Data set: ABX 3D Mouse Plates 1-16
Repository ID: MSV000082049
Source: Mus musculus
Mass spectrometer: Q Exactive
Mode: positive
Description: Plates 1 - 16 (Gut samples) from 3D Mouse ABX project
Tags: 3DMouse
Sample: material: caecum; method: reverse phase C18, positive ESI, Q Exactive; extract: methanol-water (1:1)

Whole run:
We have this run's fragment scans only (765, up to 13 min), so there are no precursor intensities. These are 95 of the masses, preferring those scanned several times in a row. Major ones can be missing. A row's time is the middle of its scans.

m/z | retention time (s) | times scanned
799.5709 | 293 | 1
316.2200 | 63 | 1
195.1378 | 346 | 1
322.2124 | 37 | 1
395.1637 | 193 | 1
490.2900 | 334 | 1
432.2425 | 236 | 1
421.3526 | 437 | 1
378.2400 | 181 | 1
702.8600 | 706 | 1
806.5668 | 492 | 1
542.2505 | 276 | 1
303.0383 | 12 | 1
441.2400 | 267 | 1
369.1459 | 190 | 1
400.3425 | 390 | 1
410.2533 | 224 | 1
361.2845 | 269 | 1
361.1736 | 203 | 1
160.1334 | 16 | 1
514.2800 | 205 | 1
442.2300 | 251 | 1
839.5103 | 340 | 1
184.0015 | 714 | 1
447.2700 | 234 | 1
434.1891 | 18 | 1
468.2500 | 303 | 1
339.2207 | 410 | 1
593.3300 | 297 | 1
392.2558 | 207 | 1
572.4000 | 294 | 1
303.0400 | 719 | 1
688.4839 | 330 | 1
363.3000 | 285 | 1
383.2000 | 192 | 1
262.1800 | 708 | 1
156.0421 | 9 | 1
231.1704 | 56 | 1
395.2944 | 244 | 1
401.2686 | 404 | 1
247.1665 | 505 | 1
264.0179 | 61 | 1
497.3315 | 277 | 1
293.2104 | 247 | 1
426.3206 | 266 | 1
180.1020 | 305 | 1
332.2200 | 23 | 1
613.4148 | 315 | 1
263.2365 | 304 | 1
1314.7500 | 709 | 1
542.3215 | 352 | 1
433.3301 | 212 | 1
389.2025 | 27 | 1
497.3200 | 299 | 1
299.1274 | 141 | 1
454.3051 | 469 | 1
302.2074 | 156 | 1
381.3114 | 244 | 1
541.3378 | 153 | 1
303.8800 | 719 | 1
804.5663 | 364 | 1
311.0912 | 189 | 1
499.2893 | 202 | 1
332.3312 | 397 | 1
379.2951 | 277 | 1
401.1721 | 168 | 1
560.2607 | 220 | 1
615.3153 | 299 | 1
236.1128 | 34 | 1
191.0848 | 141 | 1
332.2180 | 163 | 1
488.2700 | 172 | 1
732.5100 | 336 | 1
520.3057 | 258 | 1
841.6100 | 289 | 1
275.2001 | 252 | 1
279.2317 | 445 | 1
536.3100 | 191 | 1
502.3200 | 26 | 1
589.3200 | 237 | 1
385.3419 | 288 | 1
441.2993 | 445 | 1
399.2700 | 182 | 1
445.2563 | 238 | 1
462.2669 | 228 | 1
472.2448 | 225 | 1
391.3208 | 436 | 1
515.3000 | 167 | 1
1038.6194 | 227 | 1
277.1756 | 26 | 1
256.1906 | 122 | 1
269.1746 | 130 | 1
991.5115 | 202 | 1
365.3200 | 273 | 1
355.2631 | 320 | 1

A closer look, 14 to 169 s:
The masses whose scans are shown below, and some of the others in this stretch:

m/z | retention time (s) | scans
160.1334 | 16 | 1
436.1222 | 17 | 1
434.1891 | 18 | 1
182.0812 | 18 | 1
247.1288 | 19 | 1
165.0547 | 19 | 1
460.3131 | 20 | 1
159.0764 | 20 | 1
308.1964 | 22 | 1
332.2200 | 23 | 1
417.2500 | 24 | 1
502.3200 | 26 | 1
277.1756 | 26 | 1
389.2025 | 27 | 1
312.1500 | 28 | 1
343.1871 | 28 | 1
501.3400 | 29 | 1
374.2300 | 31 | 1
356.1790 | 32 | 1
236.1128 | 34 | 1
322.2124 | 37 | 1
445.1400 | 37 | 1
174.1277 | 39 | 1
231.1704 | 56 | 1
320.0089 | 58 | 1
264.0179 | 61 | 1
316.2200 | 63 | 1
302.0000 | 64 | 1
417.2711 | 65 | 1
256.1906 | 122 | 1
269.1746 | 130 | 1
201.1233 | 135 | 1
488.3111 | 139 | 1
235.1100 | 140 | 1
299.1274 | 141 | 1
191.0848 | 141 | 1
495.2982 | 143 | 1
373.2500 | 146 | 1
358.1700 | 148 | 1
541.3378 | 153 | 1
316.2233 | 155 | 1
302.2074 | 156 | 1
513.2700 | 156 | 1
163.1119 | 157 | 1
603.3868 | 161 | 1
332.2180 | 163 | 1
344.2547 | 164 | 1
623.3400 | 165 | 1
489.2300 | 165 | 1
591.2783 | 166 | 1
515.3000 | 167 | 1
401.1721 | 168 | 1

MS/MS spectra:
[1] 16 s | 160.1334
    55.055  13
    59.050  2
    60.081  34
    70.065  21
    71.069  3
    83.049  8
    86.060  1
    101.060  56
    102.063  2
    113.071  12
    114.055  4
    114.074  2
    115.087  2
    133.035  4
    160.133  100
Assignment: The ion is C8H18NO2+. Estimated probability 1.00.
Annotated peaks:
- 160.133 precursor
- 101.060 C5H9O2+ loss of C3H9N
- 83.049 C5H7O+
- 70.065 C4H8N+ loss of C4H10O2
- 60.081 C3H10N+
- 55.055 C4H7+

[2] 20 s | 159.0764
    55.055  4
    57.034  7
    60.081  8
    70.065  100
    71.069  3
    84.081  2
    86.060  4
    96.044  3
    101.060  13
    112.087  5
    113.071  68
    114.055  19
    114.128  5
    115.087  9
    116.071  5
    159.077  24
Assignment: The ion is C6H11N2O3+. Estimated probability 1.00. Likely class: Carboxylic acids and derivatives.
Annotated peaks:
- 159.077 precursor
- 116.071 C5H10NO2+ loss of HNCO
- 115.087 C5H11N2O+ loss of CO2
- 114.055 C5H8NO2+ loss of CH3NO
- 113.071 C5H9N2O+ loss of CH2O2
- 101.060 C5H9O2+ loss of CH2N2O
- 86.060 C4H8NO+ loss of C2H3NO2
- 70.065 C4H8N+ loss of C2H3NO3
- 60.081 C3H10N+ loss of C3HNO3
- 57.034 C3H5O+

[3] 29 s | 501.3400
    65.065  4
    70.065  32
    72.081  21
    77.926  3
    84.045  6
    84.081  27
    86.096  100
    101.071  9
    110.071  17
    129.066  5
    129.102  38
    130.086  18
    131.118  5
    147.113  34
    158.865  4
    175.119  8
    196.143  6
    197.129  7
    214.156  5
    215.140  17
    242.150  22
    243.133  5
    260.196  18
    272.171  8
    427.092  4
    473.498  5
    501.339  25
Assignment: Level 3: related to the [M+H]+ ion of glutaminylleucyllysine, CC(C)CC(NC(=O)C(N)CCC(N)=O)C(=O)NC(CCCCN)C(=O)O, with +C6H11NO (+113.0841 Da). Ion C23H45N6O6+, neutral C23H44N6O6. The link is tentative.
Annotated peaks:
- 501.339 precursor
- 260.196 C12H26N3O3+
- 242.150 C11H20N3O3+
- 215.140 C10H19N2O3+
- 197.129 C10H17N2O2+
- 175.119 C6H15N4O2+
- 147.113 C6H15N2O2+
- 130.086 C6H12NO2+
- 129.102 C6H13N2O+
- 129.066 C5H9N2O2+
- 110.071 C5H8N3+
- 101.071 C4H9N2O+
- 86.096 C5H12N+
- 84.081 C5H10N+
- 84.045 C4H6NO+
- 72.081 C4H10N+
- 70.065 C4H8N+

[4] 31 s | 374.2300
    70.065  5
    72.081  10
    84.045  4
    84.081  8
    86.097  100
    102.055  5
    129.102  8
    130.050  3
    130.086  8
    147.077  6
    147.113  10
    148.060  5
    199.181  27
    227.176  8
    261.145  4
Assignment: Tentatively Ile-Ile-Glu, CCC(C)C(N)C(=O)NC(C(=O)NC(CCC(=O)O)C(=O)O)C(C)CC or a related isomer (C17H31N3O6, [M+H]+). Estimated probability 0.51.
Annotated peaks:
- 227.176 C12H23N2O2+
- 199.181 C11H23N2O+
- 148.060 C5H10NO4+
- 147.113 C6H15N2O2+
- 147.077 C5H11N2O3+
- 130.086 C6H12NO2+
- 129.102 C6H13N2O+
- 102.055 C4H8NO2+
- 86.097 C5H12N+
- 84.081 C5H10N+
- 72.081 C4H10N+
- 70.065 C4H8N+
Ranked candidates for C17H31N3O6 [M+H]+:
- Ile-Ile-Glu, CCC(C)C(N)C(=O)NC(C(=O)NC(CCC(=O)O)C(=O)O)C(C)CC 0.16
- Leu-Leu-Glu, CC(C)CC(N)C(=O)NC(CC(C)C)C(=O)NC(CCC(=O)O)C(=O)O 0.10
- Ile-Leu-Glu, CCC(C)C(N)C(=O)NC(CC(C)C)C(=O)NC(CCC(=O)O)C(=O)O 0.07
- Leu-Ile-Glu, CCC(C)C(NC(=O)C(N)CC(C)C)C(=O)NC(CCC(=O)O)C(=O)O 0.05
- not listed 0.62

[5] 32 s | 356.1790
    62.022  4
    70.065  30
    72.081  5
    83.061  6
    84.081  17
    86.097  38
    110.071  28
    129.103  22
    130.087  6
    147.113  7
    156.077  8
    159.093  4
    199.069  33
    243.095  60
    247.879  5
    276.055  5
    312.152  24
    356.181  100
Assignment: Likely formula C14H27N3O6 ([M+Na]+, ion C14H27N3NaO6+). Estimated probability 0.79.
Annotated peaks:
- 356.181 precursor
- 312.152 C12H23N3NaO5+ loss of C2H4O
- 243.095 C8H16N2NaO5+
- 199.069 C6H12N2NaO4+
- 159.093 C10H11N2+
- 156.077 C6H10N3O2+
- 147.113 C6H15N2O2+
- 130.087 C6H12NO2+
- 129.103 C6H13N2O+
- 110.071 C5H8N3+
- 86.097 C5H12N+
- 84.081 C5H10N+
- 83.061 C4H7N2+
- 72.081 C4H10N+
- 70.065 C4H8N+

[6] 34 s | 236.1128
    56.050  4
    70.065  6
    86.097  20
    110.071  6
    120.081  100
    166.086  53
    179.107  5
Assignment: The ion is C9H18NO6+. Estimated probability 0.98.

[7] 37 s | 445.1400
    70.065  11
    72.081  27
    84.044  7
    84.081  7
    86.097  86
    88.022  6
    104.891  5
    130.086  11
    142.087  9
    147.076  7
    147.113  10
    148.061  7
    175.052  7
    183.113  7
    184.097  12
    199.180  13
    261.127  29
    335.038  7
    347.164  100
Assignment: Precursor loses H3PO4 to 347.164. Fragments with one fitting formula: 147.113 C6H15N2O2+, 147.076 C5H11N2O3+, 142.087 C7H12NO2+, 86.097 C5H12N+, 84.081 C5H10N+, 84.044 C4H6NO+, 72.081 C4H10N+, 70.065 C4H8N+. Possible markers: 86.097 (leucine or isoleucine immonium). No formula scored well. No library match.

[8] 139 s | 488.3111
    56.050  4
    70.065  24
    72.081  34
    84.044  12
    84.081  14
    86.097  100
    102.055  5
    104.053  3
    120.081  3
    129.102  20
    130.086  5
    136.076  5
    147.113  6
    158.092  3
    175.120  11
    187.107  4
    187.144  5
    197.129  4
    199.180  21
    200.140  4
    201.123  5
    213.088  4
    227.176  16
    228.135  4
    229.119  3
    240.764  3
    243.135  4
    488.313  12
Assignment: Ion formula probably C23H48NNaO6P+. This spectrum alone may not be enough to confirm it. Estimated probability 0.54.
Annotated peaks:
- 488.313 precursor
- 136.076 C8H10NO+
- 130.086 C6H12NO2+
- 102.055 C4H8NO2+
- 86.097 C5H12N+
- 84.081 C5H10N+
- 84.044 C4H6NO+
- 72.081 C4H10N+
- 70.065 C4H8N+

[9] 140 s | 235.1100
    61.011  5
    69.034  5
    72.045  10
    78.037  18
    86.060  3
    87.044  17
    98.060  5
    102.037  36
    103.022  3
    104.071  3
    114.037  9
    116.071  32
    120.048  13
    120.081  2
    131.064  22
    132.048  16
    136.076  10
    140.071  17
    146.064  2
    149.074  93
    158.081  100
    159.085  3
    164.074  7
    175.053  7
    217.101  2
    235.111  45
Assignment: Likely formula C9H18N2O3S ([M+H]+, ion C9H19N2O3S+). Estimated probability 0.95.
Annotated peaks:
- 235.111 precursor
- 175.053 C6H11N2O2S+ loss of C3H8O
- 164.074 C6H14NO2S+ loss of C3H5NO
- 158.081 C7H12NO3+ loss of C2H7NS
- 149.074 C5H13N2OS+ loss of C4H6O2
- 140.071 C7H10NO2+
- 136.076 C8H10NO+
- 132.048 C5H10NOS+
- 131.064 C5H11N2S+
- 120.048 C4H10NOS+
- 116.071 C5H10NO2+
- 114.037 C5H8NS+
- 102.037 C4H8NS+
- 98.060 C5H8NO+
- 87.044 C4H7O2+
- 78.037 C2H8NS+
- 72.045 C3H6NO+
- 69.034 C4H5O+
- 61.011 C2H5S+
Ranked candidates for C9H18N2O3S [M+H]+:
- CC(O)CC(=O)NCCC(=O)NCCS (in silico) 0.13
- not listed 0.87

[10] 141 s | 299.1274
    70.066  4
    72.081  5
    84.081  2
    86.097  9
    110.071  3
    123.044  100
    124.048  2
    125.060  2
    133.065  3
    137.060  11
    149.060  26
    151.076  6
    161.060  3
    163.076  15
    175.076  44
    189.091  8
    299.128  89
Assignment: The ion is C18H19O4+. Estimated probability 1.00.
Annotated peaks:
- 299.128 precursor
- 189.091 C12H13O2+
- 175.076 C11H11O2+
- 163.076 C10H11O2+
- 151.076 C9H11O2+
- 149.060 C9H9O2+
- 137.060 C8H9O2+
- 123.044 C7H7O2+

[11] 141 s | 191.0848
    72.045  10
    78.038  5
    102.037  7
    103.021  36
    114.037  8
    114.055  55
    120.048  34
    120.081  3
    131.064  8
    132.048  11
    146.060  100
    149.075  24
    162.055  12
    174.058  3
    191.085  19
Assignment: Likely formula C7H14N2O2S ([M+H]+, ion C7H15N2O2S+). Estimated probability 0.82.
Annotated peaks:
- 191.085 precursor
- 149.075 C5H13N2OS+ loss of C2H2O
- 132.048 C5H10NOS+ loss of C2H5NO
- 131.064 C5H11N2S+ loss of C2H4O2
- 120.048 C4H10NOS+ loss of C3H5NO
- 114.055 C5H8NO2+ loss of C2H7NS
- 114.037 C5H8NS+ loss of C2H7NO2
- 103.021 C4H7OS+ loss of C3H8N2O
- 102.037 C4H8NS+ loss of C3H7NO2
- 78.038 C2H8NS+
- 72.045 C3H6NO+
Ranked candidates for C7H14N2O2S [M+H]+:
- S-[2-(3-aminopropanoylamino)ethyl] ethanethioate, CC(=O)SCCNC(=O)CCN 0.24
- 3-acetamido-N-(2-sulfanylethyl)propanamide, CC(=O)NCCC(=O)NCCS 0.05
- CC(=O)NCCC(=O)SCCN (in silico) 0.04
- not listed 0.67

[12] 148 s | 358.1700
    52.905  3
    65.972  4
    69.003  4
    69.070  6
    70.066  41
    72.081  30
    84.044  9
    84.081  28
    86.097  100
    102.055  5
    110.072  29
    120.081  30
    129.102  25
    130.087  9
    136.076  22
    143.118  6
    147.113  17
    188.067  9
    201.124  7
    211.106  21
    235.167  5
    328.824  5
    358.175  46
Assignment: Fragments with one fitting formula: 147.113 C6H15N2O2+, 143.118 C7H15N2O+, 136.076 C8H10NO+, 130.087 C6H12NO2+, 129.102 C6H13N2O+, 120.081 C8H10N+, 102.055 C4H8NO2+, 86.097 C5H12N+, 84.081 C5H10N+, 84.044 C4H6NO+, 72.081 C4H10N+, 70.066 C4H8N+, 69.070 C5H9+. Possible markers: 136.076 (tyrosine immonium), 120.081 (phenylalanine immonium), 86.097 (leucine or isoleucine immonium). No formula scored well. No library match.

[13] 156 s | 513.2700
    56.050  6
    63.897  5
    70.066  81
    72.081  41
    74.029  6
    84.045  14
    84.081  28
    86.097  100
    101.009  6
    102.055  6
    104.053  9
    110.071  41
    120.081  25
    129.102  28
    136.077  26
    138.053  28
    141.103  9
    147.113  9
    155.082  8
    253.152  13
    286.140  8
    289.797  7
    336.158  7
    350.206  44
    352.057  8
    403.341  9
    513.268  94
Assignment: Fragments with one fitting formula: 147.113 C6H15N2O2+, 141.103 C7H13N2O+, 136.077 C8H10NO+, 129.102 C6H13N2O+, 120.081 C8H10N+, 102.055 C4H8NO2+, 86.097 C5H12N+, 84.081 C5H10N+, 84.045 C4H6NO+, 72.081 C4H10N+, 70.066 C4H8N+, 56.050 C3H6N+. Possible markers: 136.077 (tyrosine immonium), 120.081 (phenylalanine immonium), 86.097 (leucine or isoleucine immonium). Ranked ion formulas (unconfirmed): C27H37N4O6+ 0.08. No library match.

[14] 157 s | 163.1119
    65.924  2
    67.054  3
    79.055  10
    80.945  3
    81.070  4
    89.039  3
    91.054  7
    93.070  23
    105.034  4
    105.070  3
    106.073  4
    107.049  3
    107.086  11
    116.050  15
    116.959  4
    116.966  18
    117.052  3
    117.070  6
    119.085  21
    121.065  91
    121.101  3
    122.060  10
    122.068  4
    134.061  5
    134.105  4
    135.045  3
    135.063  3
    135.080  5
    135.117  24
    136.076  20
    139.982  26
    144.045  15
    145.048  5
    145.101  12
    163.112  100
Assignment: The ion is C11H15O+. Estimated probability 0.99.
Annotated peaks:
- 163.112 precursor
- 145.101 C11H13+ loss of H2O
- 135.117 C10H15+ loss of CO
- 135.080 C9H11O+ loss of C2H4
- 121.065 C8H9O+ loss of C3H6
- 119.085 C9H11+ loss of C2H4O
- 117.070 C9H9+ loss of C2H6O
- 107.086 C8H11+ loss of C3H4O
- 105.034 C7H5O+ loss of C4H10
- 93.070 C7H9+ loss of C4H6O
- 91.054 C7H7+ loss of C4H8O
- 81.070 C6H9+ loss of C5H6O
- 79.055 C6H7+ loss of C5H8O

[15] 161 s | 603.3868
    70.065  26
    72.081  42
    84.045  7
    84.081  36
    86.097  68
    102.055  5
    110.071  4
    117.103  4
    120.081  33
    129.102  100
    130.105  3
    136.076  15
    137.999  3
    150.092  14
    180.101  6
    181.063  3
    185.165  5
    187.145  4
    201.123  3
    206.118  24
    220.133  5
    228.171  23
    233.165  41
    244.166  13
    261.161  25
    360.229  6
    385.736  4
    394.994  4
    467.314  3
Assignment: Likely formula C31H50N6O6 ([M+H]+, ion C31H51N6O6+). Estimated probability 0.98.
Annotated peaks:
- 360.229 C20H30N3O3+
- 261.161 C15H21N2O2+
- 244.166 C11H22N3O3+
- 233.165 C14H21N2O+
- 228.171 C11H22N3O2+
- 220.133 C13H18NO2+
- 206.118 C12H16NO2+
- 185.165 C10H21N2O+
- 180.101 C10H14NO2+
- 150.092 C9H12NO+
- 136.076 C8H10NO+
- 129.102 C6H13N2O+
- 120.081 C8H10N+
- 102.055 C4H8NO2+
- 86.097 C5H12N+
- 84.081 C5H10N+
- 84.045 C4H6NO+
- 72.081 C4H10N+
- 70.065 C4H8N+
Ranked candidates for C31H50N6O6 [M+H]+:
- CCC(C)C(NC(=O)C(N)Cc1ccccc1)C(=O)NC(C(=O)NC(CCCCN)C(=O)N1CCCC1C(=O)O)C(C)C (in silico) 0.07
- CCC(C)C(N)C(=O)NC(Cc1ccccc1)C(=O)NC(C(=O)NC(CCCCN)C(=O)N1CCCC1C(=O)O)C(C)C (in silico) 0.04
- not listed 0.89

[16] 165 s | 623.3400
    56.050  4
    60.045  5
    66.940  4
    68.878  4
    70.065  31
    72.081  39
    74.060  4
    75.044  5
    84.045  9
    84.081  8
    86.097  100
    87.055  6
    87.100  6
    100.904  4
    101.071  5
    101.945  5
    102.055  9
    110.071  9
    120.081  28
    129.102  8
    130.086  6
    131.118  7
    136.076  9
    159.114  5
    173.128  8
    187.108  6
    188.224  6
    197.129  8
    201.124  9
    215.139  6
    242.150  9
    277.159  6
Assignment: Ion formula probably C29H47N6O9+. This ion alone may not settle the call. Estimated probability 0.59.
Annotated peaks:
- 277.159 C20H21O+
- 242.150 C11H20N3O3+
- 215.139 C10H19N2O3+
- 201.124 C9H17N2O3+
- 197.129 C10H17N2O2+
- 187.108 C8H15N2O3+
- 173.128 C8H17N2O2+
- 159.114 C7H15N2O2+
- 136.076 C8H10NO+
- 131.118 C6H15N2O+
- 130.086 C6H12NO2+
- 129.102 C6H13N2O+
- 120.081 C8H10N+
- 110.071 C5H8N3+
- 102.055 C4H8NO2+
- 101.071 C4H9N2O+
- 87.055 C3H7N2O+
- 86.097 C5H12N+
- 84.081 C5H10N+
- 84.045 C4H6NO+
- 75.044 C3H7O2+
- 74.060 C3H8NO+
- 72.081 C4H10N+
- 70.065 C4H8N+
- 60.045 C2H6NO+
- 56.050 C3H6N+

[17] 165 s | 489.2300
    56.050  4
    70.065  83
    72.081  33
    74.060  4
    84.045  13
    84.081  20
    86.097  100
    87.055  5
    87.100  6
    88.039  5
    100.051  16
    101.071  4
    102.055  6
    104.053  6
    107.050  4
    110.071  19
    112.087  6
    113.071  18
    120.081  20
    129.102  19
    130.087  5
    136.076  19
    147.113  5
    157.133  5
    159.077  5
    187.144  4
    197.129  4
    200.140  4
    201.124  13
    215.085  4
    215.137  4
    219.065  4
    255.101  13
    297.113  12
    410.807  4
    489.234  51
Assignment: Ion formula probably C22H34N4NaO7+. This ion alone may not settle the call. Estimated probability 0.55.
Annotated peaks:
- 489.234 precursor
- 255.101 C16H15O3+
- 215.137 C8H20N2NaO3+
- 201.124 C9H17N2O3+
- 187.144 C9H19N2O2+
- 159.077 C6H11N2O3+
- 157.133 C8H17N2O+
- 147.113 C6H15N2O2+
- 136.076 C8H10NO+
- 130.087 C6H12NO2+
- 129.102 C6H13N2O+
- 120.081 C8H10N+
- 113.071 C5H9N2O+
- 112.087 C5H10N3+
- 110.071 C5H8N3+
- 102.055 C4H8NO2+
- 101.071 C4H9N2O+
- 100.051 C3H6N3O+
- 88.039 C3H6NO2+
- 87.055 C3H7N2O+
- 86.097 C5H12N+
- 84.081 C5H10N+
- 84.045 C4H6NO+
- 72.081 C4H10N+
- 70.065 C4H8N+
- 56.050 C3H6N+

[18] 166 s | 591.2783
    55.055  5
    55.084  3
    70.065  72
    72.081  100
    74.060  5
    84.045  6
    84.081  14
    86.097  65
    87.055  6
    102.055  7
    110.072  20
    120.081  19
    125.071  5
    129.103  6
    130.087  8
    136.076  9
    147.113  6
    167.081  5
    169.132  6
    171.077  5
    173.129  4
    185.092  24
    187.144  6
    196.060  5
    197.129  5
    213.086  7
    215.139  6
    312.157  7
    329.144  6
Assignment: Likely formula C27H38N6O9 ([M+H]+, ion C27H39N6O9+). Estimated probability 0.92.
Annotated peaks:
- 329.144 C13H21N4O6+
- 215.139 C10H19N2O3+
- 213.086 C9H13N2O4+
- 197.129 C10H17N2O2+
- 196.060 C9H10NO4+
- 187.144 C9H19N2O2+
- 185.092 C8H13N2O3+
- 173.129 C8H17N2O2+
- 171.077 C7H11N2O3+
- 167.081 C8H11N2O2+
- 147.113 C6H15N2O2+
- 136.076 C8H10NO+
- 130.087 C6H12NO2+
- 129.103 C6H13N2O+
- 125.071 C6H9N2O+
- 120.081 C8H10N+
- 110.072 C5H8N3+
- 102.055 C4H8NO2+
- 87.055 C3H7N2O+
- 86.097 C5H12N+
- 84.081 C5H10N+
- 84.045 C4H6NO+
- 74.060 C3H8NO+
- 72.081 C4H10N+
- 70.065 C4H8N+
- 55.055 C4H7+
Ranked candidates for C27H38N6O9 [M+H]+:
- CC(C)C(NC(=O)C1CCCN1C(=O)C(N)CC(=O)O)C(=O)NC(CC(N)=O)C(=O)NC(Cc1ccccc1)C(=O)O (in silico) 0.21
- not listed 0.79

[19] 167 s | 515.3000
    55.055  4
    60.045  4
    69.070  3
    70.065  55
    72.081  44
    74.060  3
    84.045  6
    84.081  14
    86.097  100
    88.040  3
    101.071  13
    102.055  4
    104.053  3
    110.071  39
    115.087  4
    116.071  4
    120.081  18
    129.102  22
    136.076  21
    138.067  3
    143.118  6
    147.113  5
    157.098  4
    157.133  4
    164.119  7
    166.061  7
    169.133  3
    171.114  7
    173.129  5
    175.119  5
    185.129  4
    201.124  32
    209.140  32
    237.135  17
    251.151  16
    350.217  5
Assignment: Fragments with one fitting formula: 143.118 C7H15N2O+, 129.102 C6H13N2O+, 120.081 C8H10N+, 110.071 C5H8N3+, 101.071 C4H9N2O+, 86.097 C5H12N+, 84.081 C5H10N+, 84.045 C4H6NO+, 72.081 C4H10N+, 70.065 C4H8N+. Possible markers: 120.081 (phenylalanine immonium), 110.071 (histidine immonium), 86.097 (leucine or isoleucine immonium). No formula scored well. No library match.

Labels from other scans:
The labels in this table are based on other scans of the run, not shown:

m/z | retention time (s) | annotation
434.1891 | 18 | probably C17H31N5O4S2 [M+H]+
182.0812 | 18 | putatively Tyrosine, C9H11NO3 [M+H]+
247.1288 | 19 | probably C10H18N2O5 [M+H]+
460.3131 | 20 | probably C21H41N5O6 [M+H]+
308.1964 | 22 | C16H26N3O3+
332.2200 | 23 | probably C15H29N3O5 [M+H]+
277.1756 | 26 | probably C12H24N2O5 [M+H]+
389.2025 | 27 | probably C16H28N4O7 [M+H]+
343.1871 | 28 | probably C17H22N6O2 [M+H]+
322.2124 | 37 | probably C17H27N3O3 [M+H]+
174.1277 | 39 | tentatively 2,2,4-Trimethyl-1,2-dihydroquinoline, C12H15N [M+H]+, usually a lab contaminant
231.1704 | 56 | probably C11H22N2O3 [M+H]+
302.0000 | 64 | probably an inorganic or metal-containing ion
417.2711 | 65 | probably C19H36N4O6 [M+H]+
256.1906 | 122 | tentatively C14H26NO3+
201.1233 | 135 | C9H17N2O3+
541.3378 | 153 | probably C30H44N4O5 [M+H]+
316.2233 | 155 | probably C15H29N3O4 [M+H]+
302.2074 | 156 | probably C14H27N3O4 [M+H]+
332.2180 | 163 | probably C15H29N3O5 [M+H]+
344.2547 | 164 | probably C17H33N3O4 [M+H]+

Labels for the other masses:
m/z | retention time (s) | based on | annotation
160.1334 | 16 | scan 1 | C8H18NO2+
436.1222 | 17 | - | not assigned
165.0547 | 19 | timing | probably [M+H-NH3]+ of the molecule that gives 182.0812 (putatively Tyrosine)
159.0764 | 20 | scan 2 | C6H11N2O3+
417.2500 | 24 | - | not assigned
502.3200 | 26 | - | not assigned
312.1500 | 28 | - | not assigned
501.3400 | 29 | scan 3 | probably C23H44N6O6 [M+H]+
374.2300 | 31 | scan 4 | tentatively Ile-Ile-Glu or an isomer, C17H31N3O6 [M+H]+
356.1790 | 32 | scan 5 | probably C14H27N3O6 [M+Na]+
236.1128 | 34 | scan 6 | C9H18NO6+
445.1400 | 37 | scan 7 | not assigned
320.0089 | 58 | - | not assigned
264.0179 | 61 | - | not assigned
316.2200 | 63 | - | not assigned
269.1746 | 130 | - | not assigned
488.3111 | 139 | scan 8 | tentatively C23H48NNaO6P+
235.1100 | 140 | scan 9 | probably C9H18N2O3S [M+H]+
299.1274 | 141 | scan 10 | C18H19O4+
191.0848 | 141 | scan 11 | probably C7H14N2O2S [M+H]+
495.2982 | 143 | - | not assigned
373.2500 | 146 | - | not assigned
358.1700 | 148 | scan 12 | not assigned
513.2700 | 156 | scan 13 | not assigned
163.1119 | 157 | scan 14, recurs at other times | C11H15O+ (perhaps background, or a peak's tail)
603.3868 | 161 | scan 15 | probably C31H50N6O6 [M+H]+
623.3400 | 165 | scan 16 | tentatively C29H47N6O9+
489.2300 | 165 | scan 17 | tentatively C22H34N4NaO7+
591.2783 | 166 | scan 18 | probably C27H38N6O9 [M+H]+
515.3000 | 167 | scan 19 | not assigned
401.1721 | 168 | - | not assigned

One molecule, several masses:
- At 18 s, 2 masses probably come from one molecule, putatively Tyrosine (C9H11NO3): 182.0812 [M+H]+ and 165.0547 [M+H-NH3]+.